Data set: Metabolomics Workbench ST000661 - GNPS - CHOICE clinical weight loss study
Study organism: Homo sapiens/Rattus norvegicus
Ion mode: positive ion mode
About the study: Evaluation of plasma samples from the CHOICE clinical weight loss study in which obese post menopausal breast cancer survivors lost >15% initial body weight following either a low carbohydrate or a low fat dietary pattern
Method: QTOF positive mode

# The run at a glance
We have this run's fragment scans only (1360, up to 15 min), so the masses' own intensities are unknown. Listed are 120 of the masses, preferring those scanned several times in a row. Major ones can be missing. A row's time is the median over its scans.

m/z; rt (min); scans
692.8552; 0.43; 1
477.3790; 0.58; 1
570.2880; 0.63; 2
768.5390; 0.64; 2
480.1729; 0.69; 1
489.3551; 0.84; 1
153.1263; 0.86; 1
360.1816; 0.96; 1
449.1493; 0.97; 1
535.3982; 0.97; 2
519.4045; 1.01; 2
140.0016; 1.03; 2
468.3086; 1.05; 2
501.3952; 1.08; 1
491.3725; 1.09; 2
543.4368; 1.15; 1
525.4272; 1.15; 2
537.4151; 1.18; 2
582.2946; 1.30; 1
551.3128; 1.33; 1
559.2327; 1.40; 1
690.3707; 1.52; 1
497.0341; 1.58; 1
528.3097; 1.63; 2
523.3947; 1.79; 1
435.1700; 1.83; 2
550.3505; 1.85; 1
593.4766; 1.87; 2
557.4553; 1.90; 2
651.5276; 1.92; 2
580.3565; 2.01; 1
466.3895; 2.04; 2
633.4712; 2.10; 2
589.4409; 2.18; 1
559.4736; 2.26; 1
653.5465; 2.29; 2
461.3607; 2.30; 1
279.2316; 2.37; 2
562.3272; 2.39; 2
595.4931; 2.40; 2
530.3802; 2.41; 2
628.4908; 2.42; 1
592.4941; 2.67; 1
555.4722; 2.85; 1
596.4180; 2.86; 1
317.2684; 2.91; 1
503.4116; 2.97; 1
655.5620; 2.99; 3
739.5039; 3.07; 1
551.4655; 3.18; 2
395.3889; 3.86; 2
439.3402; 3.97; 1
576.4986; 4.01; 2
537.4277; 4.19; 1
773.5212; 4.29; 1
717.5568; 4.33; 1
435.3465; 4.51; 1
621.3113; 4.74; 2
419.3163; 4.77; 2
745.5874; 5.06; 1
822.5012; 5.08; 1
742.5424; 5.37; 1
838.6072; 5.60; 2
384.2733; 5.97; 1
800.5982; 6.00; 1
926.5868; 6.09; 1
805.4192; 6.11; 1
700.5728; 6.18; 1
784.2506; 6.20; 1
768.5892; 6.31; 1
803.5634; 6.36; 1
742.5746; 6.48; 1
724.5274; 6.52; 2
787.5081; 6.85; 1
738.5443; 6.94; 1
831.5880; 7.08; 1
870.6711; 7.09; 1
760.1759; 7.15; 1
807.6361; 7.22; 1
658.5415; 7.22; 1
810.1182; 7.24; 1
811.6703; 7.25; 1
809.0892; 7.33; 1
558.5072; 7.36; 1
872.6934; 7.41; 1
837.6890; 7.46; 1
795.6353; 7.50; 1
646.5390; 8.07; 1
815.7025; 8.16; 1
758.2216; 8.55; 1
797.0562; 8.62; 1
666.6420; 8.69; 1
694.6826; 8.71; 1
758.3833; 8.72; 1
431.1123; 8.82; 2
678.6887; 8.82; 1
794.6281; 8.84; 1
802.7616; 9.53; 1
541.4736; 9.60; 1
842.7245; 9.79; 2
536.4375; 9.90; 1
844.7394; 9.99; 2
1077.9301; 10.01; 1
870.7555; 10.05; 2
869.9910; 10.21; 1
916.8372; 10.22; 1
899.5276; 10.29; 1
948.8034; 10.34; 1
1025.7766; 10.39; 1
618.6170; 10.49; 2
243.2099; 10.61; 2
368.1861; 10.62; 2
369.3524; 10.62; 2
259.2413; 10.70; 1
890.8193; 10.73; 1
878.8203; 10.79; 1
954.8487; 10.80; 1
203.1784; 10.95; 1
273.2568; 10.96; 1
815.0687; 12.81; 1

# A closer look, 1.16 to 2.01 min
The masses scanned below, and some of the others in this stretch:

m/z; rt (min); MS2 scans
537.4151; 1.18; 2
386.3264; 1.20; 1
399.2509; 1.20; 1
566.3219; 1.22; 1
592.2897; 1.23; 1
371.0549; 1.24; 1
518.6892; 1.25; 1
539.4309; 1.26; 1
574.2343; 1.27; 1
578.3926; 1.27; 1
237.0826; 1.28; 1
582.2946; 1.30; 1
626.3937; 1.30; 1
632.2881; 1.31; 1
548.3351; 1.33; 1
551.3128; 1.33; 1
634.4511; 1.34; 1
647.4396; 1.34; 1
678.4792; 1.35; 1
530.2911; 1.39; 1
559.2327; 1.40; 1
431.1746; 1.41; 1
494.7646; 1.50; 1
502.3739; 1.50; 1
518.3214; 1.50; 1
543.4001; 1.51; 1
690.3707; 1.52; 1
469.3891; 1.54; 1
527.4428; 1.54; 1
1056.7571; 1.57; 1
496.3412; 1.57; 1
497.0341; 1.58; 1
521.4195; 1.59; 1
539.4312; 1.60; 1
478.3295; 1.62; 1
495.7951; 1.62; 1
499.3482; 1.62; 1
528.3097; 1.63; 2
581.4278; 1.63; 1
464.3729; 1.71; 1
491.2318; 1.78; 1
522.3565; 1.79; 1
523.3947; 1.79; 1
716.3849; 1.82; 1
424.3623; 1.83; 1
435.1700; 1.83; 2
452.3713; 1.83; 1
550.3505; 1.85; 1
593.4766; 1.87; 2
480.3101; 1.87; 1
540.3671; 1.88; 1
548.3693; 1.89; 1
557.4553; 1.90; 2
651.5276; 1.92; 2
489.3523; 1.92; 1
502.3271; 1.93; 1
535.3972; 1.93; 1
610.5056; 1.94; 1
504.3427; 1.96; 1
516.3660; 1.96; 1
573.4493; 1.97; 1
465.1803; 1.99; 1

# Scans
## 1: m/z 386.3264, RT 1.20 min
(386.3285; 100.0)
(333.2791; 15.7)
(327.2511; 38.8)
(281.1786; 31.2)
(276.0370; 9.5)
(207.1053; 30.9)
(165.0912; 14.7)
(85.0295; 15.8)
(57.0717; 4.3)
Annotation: Tentative composition C22H44NO4+.

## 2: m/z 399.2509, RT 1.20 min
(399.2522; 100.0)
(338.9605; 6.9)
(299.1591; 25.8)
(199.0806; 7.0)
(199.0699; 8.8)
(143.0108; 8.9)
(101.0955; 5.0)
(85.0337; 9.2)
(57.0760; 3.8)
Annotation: Composition C18H40O7P+; not identified further. This scan alone may not settle the call.

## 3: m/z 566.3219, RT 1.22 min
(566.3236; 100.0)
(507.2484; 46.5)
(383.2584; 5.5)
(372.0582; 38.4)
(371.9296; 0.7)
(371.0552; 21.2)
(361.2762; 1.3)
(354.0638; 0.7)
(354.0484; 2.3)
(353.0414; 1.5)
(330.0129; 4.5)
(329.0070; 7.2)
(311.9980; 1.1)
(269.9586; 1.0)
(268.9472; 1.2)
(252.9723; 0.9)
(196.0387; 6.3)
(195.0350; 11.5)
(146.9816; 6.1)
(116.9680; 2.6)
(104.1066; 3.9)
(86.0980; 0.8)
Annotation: C28H50NNaO7P+; most likely C28H50NO7P as [M+Na]+. No structure assigned.

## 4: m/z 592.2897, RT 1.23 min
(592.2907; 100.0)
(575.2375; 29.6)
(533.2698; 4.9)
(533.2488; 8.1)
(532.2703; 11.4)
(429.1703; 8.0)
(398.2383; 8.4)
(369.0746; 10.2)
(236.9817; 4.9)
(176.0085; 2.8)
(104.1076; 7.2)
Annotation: Mass differences fit C2H4O2 to 532.2703. Fragments with one fitting formula: 104.1076 C5H14NO+. Possible markers: 104.1076 (choline).

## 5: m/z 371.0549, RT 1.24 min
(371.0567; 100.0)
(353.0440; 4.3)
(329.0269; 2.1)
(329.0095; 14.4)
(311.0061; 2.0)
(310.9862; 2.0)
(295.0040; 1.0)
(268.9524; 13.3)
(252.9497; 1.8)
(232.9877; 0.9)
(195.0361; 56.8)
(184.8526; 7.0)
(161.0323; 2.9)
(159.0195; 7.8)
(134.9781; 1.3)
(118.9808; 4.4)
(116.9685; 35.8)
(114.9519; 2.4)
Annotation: Likely metal adduct ion.

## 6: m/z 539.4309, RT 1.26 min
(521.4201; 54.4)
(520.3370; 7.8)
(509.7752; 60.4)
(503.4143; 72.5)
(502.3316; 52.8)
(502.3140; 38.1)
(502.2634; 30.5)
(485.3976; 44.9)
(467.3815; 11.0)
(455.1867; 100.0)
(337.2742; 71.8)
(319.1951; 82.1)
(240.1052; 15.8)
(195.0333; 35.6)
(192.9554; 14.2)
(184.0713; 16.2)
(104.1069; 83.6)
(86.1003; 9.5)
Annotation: Mass differences fit H2O to 521.4201. Fragments with one fitting formula: 104.1069 C5H14NO+. Possible markers: 104.1069 (choline).

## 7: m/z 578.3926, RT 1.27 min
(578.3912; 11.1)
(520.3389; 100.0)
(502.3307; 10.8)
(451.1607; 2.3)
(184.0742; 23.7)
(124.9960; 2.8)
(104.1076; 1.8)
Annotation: Unknown.

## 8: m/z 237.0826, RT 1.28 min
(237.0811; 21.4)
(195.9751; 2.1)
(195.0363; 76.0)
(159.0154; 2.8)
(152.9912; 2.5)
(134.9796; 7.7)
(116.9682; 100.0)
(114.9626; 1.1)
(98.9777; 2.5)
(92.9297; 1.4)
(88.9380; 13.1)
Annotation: Likely inorganic or metal-containing ion.

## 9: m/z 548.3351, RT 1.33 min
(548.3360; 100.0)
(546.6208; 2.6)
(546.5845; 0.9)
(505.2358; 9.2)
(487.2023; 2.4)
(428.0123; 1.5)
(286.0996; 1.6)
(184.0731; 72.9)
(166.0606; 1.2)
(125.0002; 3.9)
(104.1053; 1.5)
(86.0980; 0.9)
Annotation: Tentative composition C27H51NO8P+.
Assigned peaks: m/z 125.0002 C2H6O4P+ | m/z 184.0731 C5H15NO4P+ | m/z 548.3360 C27H51NO8P+ (precursor)

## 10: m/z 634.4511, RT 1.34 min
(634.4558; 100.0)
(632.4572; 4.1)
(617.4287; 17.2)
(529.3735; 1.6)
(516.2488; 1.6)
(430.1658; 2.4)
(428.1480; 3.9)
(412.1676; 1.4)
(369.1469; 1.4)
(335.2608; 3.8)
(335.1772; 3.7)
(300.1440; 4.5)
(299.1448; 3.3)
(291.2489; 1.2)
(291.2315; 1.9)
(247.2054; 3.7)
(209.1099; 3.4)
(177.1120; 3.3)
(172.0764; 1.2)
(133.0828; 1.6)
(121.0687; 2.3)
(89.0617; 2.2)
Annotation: Tentative composition C33H64NO10+.
Assigned peaks: m/z 172.0764 C11H10NO+ | m/z 177.1120 C8H17O4+ | m/z 247.2054 C17H27O+ | m/z 291.2315 C19H31O2+ | m/z 299.1448 C22H19O+ | m/z 300.1440 C14H22NO6+ | m/z 335.2608 C21H35O3+ | m/z 529.3735 C29H53O8+ | m/z 617.4287 C33H61O10+ (loss of NH3) | m/z 634.4558 C33H64NO10+ (precursor)

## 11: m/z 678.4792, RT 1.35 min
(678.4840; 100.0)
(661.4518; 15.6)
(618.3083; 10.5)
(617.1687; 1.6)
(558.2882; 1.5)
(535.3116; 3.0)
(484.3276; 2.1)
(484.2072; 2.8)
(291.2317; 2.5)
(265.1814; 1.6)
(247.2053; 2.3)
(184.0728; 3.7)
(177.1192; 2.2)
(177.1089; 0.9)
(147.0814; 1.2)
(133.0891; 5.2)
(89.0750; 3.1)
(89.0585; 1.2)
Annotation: Composition C35H68NO11+; not identified further.
Assigned peaks: m/z 147.0814 C10H11O+ | m/z 247.2053 C17H27O+ | m/z 265.1814 C16H25O3+ | m/z 291.2317 C19H31O2+ | m/z 535.3116 C26H47O11+ | m/z 661.4518 C35H65O11+ (loss of NH3) | m/z 678.4840 C35H68NO11+ (precursor)

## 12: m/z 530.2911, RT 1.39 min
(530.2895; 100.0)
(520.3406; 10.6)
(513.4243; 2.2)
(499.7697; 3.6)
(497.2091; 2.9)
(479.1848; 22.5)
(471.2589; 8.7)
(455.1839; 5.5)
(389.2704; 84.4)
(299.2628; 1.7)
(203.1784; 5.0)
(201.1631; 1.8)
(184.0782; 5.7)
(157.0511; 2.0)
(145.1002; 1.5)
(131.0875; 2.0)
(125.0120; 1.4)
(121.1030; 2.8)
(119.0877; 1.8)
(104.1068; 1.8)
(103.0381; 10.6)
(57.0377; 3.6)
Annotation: Tentative composition C26H45NO8P+. This ion alone may not settle the call.
Assigned peaks: m/z 389.2704 C24H37O4+ | m/z 530.2895 C26H45NO8P+ (precursor)

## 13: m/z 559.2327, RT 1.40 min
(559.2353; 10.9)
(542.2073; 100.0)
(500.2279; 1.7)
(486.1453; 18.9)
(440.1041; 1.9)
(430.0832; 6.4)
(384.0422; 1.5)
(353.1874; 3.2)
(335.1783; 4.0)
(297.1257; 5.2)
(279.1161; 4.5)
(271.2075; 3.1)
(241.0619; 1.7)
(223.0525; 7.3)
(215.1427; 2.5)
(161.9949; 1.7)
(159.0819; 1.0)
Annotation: Formula candidates: C32H32N4NaO4+, score 0.28; C28H36ClN4O6+, score 0.13. Mass differences fit NH3 to 542.2073.

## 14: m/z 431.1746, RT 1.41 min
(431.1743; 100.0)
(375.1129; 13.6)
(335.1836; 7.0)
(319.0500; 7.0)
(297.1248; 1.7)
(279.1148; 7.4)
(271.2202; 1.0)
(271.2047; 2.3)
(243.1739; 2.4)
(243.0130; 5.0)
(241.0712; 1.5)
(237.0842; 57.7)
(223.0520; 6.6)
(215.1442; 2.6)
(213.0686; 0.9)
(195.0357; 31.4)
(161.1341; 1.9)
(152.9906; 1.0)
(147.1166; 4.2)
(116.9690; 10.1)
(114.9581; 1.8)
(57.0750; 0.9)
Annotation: Mass differences fit C4H8 to 375.1129. Fragments with one fitting formula: 147.1166 C11H15+.

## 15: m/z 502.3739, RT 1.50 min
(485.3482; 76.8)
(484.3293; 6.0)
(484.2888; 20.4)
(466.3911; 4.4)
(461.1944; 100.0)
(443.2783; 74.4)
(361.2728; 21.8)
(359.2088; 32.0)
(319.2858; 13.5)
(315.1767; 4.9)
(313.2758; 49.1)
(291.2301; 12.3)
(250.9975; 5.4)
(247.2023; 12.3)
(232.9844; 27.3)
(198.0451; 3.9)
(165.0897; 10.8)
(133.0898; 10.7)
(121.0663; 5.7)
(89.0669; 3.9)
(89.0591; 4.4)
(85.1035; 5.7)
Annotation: Tentative composition C27H52NO7+.

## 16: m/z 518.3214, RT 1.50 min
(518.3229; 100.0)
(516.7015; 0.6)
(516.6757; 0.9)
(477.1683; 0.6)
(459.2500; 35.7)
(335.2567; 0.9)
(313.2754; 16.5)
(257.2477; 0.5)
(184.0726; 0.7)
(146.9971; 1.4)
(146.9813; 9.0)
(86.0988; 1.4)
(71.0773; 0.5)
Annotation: Tentatively the lipid LPC 16:0 (C24H50NO7P, [M+Na]+).
Assigned peaks: m/z 146.9813 C2H5NaO4P+ | m/z 313.2754 C19H37O3+ | m/z 459.2500 C21H41NaO7P+ (loss of C3H9N) | m/z 518.3229 C24H50NNaO7P+ (precursor)

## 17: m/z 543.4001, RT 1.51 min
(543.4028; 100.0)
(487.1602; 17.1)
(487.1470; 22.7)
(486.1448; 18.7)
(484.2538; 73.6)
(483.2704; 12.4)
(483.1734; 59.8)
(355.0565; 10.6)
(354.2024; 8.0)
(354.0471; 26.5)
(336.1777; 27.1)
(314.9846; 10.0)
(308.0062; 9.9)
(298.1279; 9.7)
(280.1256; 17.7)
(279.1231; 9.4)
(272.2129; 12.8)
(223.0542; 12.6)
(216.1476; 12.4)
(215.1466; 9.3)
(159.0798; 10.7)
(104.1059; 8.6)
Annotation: Tentative composition C29H55N2O7+. This ion alone may not settle the call.

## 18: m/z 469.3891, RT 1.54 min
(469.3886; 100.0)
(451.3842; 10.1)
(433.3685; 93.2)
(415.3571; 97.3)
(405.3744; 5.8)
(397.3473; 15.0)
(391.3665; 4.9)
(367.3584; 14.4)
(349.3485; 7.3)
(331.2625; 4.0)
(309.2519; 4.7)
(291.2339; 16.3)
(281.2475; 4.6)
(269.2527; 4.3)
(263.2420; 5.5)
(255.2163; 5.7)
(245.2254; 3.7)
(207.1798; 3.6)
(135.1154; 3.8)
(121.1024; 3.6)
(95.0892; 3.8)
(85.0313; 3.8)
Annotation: C28H53O5+; most likely C28H52O5 as [M+H]+. No structure assigned.
Assigned peaks: m/z 281.2475 C18H33O2+ | m/z 349.3485 C24H45O+ | m/z 367.3584 C24H47O2+ | m/z 397.3473 C28H45O+ | m/z 405.3744 C27H49O2+ (loss of CH2O2 + H2O) | m/z 415.3571 C28H47O2+ (loss of 3 H2O) | m/z 433.3685 C28H49O3+ (loss of 2 H2O) | m/z 469.3886 C28H53O5+ (precursor)

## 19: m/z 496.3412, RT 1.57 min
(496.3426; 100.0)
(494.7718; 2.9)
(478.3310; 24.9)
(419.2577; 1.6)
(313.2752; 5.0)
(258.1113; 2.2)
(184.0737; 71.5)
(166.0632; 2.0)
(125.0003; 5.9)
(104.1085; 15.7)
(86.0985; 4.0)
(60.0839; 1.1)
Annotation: Comes out with scan 16, and together they fit one molecule, C24H50NO7P, as [M+Na]+ there and [M+H]+ here. Level 3: LPC 16:0 | C24H50NO7P | [M+H]+. The spectrum gives chain length, not branching or attachment site.
Assigned peaks: m/z 125.0003 C2H6O4P+ | m/z 184.0737 C5H15NO4P+ | m/z 313.2752 C19H37O3+ | m/z 478.3310 C24H49NO6P+ (loss of H2O) | m/z 496.3426 C24H51NO7P+ (precursor)

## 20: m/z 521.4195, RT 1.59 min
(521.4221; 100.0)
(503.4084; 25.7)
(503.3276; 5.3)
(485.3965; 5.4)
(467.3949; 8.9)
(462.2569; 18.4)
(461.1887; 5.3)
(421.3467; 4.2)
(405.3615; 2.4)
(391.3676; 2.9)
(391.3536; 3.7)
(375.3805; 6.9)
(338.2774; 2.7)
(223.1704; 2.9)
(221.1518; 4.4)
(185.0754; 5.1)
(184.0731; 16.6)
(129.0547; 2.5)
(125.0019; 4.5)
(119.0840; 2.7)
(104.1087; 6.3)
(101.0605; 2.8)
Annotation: Mass differences fit H2O to 503.4084. Fragments with one fitting formula: 101.0605 C5H9O2+.

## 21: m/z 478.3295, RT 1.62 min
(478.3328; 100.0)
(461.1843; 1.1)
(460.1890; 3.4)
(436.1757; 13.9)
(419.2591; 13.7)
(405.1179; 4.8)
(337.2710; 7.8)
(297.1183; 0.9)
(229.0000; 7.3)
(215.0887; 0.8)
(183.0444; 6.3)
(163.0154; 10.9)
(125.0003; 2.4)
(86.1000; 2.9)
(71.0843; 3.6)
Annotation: Tentative composition C24H49NO6P+. This scan alone may not settle the call.

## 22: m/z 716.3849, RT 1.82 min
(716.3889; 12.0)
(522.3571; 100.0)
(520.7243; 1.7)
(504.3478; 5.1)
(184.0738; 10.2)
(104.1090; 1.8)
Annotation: Formula candidates: C35H58NO14+, score 0.22.

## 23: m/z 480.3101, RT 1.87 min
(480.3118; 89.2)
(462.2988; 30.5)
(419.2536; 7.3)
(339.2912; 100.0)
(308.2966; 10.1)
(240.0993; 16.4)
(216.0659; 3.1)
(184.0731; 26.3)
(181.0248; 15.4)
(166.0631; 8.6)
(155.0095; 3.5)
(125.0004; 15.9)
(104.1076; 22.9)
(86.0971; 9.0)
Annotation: Composition C23H47NO7P+; not identified further. Likely class: Glycerophospholipids.
Assigned peaks: m/z 86.0971 C5H12N+ | m/z 104.1076 C5H14NO+ | m/z 125.0004 C2H6O4P+ | m/z 166.0631 C5H13NO3P+ | m/z 184.0731 C5H15NO4P+ | m/z 240.0993 C8H19NO5P+ | m/z 308.2966 C20H38NO+ | m/z 339.2912 C21H39O3+ | m/z 462.2988 C23H45NO6P+ (loss of H2O) | m/z 480.3118 C23H47NO7P+ (precursor)

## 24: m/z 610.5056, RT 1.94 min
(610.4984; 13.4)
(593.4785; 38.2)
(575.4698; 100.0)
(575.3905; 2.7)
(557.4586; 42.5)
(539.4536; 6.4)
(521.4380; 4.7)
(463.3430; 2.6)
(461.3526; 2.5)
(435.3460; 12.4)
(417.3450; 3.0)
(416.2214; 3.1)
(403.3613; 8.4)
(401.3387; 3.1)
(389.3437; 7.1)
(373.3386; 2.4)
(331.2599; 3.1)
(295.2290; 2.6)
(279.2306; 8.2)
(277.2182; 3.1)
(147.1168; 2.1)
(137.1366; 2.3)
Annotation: C36H68NO6+; most likely C36H64O6 as [M+NH4]+. No structure assigned.
Assigned peaks: m/z 389.3437 C26H45O2+ | m/z 435.3460 C27H47O4+ | m/z 521.4380 C36H57O2+ | m/z 557.4586 C36H61O4+ (loss of 2 H2O + NH3) | m/z 575.4698 C36H63O5+ (loss of H2O + NH3) | m/z 593.4785 C36H65O6+ (loss of NH3)

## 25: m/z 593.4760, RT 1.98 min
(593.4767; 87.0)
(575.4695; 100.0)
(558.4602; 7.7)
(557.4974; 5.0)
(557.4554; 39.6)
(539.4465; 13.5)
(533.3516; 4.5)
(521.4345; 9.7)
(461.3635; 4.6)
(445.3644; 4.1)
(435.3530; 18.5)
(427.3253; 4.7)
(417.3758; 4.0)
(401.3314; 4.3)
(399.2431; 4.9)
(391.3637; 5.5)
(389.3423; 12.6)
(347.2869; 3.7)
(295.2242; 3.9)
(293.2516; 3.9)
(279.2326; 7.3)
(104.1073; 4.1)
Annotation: Composition C36H65O6+; not identified further.
Assigned peaks: m/z 279.2326 C18H31O2+ | m/z 389.3423 C26H45O2+ | m/z 417.3758 C28H49O2+ | m/z 461.3635 C29H49O4+ | m/z 521.4345 C36H57O2+ | m/z 539.4465 C36H59O3+ (loss of 3 H2O) | m/z 557.4554 C36H61O4+ (loss of 2 H2O) | m/z 575.4695 C36H63O5+ (loss of H2O) | m/z 593.4767 C36H65O6+ (precursor)

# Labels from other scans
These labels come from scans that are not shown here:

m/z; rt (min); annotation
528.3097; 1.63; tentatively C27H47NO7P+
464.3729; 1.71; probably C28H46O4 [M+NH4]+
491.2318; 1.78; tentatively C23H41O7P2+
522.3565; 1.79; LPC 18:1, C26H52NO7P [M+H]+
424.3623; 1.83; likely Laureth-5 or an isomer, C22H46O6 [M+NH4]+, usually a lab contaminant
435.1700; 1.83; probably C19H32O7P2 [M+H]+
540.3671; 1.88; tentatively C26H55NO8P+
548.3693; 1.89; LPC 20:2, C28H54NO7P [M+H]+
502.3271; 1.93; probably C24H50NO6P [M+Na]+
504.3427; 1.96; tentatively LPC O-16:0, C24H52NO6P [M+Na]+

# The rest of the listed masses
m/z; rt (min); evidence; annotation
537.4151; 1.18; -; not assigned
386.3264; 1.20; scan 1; tentatively C22H44NO4+
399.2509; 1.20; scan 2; probably C18H40O7P+
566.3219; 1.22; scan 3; probably C28H50NO7P [M+Na]+
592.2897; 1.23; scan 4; not assigned
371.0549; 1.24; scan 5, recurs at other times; probably a metal adduct ion (perhaps background, or a peak's tail)
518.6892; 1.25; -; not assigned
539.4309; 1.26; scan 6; not assigned
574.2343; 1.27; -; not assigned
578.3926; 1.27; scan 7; not assigned
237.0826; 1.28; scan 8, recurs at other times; probably an inorganic or metal-containing ion (perhaps background, or a peak's tail)
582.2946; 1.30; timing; probably [M+K]+ of the molecule that gives 566.3219 (C28H50NO7P)
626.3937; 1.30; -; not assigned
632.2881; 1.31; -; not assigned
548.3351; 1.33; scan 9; tentatively C27H51NO8P+
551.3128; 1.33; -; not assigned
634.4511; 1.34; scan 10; tentatively C33H64NO10+
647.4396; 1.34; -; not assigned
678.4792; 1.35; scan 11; C35H68NO11+
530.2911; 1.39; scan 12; tentatively C26H45NO8P+
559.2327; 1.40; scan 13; not assigned
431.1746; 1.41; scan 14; not assigned
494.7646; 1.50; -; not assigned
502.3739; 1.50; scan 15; tentatively C27H52NO7+
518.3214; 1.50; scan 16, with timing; probably [M+Na]+ of the molecule that gives 496.3412 (LPC 16:0)
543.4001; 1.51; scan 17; tentatively C29H55N2O7+
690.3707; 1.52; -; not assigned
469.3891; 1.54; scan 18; probably C28H52O5 [M+H]+
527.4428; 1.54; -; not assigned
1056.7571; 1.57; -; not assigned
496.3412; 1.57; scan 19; LPC 16:0, C24H50NO7P [M+H]+
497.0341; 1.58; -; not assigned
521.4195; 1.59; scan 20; not assigned
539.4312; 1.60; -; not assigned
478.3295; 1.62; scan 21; tentatively C24H49NO6P+
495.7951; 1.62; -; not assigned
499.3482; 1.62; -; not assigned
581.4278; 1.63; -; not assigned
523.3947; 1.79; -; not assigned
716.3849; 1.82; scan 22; not assigned
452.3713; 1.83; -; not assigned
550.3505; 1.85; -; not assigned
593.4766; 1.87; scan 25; C36H65O6+
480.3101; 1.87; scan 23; C23H47NO7P+
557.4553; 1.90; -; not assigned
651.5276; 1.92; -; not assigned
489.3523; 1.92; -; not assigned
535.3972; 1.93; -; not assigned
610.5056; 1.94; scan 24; probably C36H64O6 [M+NH4]+
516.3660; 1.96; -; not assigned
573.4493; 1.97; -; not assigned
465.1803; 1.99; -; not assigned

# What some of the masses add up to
- At 1.22 min, 2 masses probably come from one molecule, C28H50NO7P: 566.3219 [M+Na]+ and 582.2946 [M+K]+.
- At 1.57 min, 2 masses probably come from one molecule, LPC 16:0 (C24H50NO7P): 496.3412 [M+H]+ and 518.3214 [M+Na]+.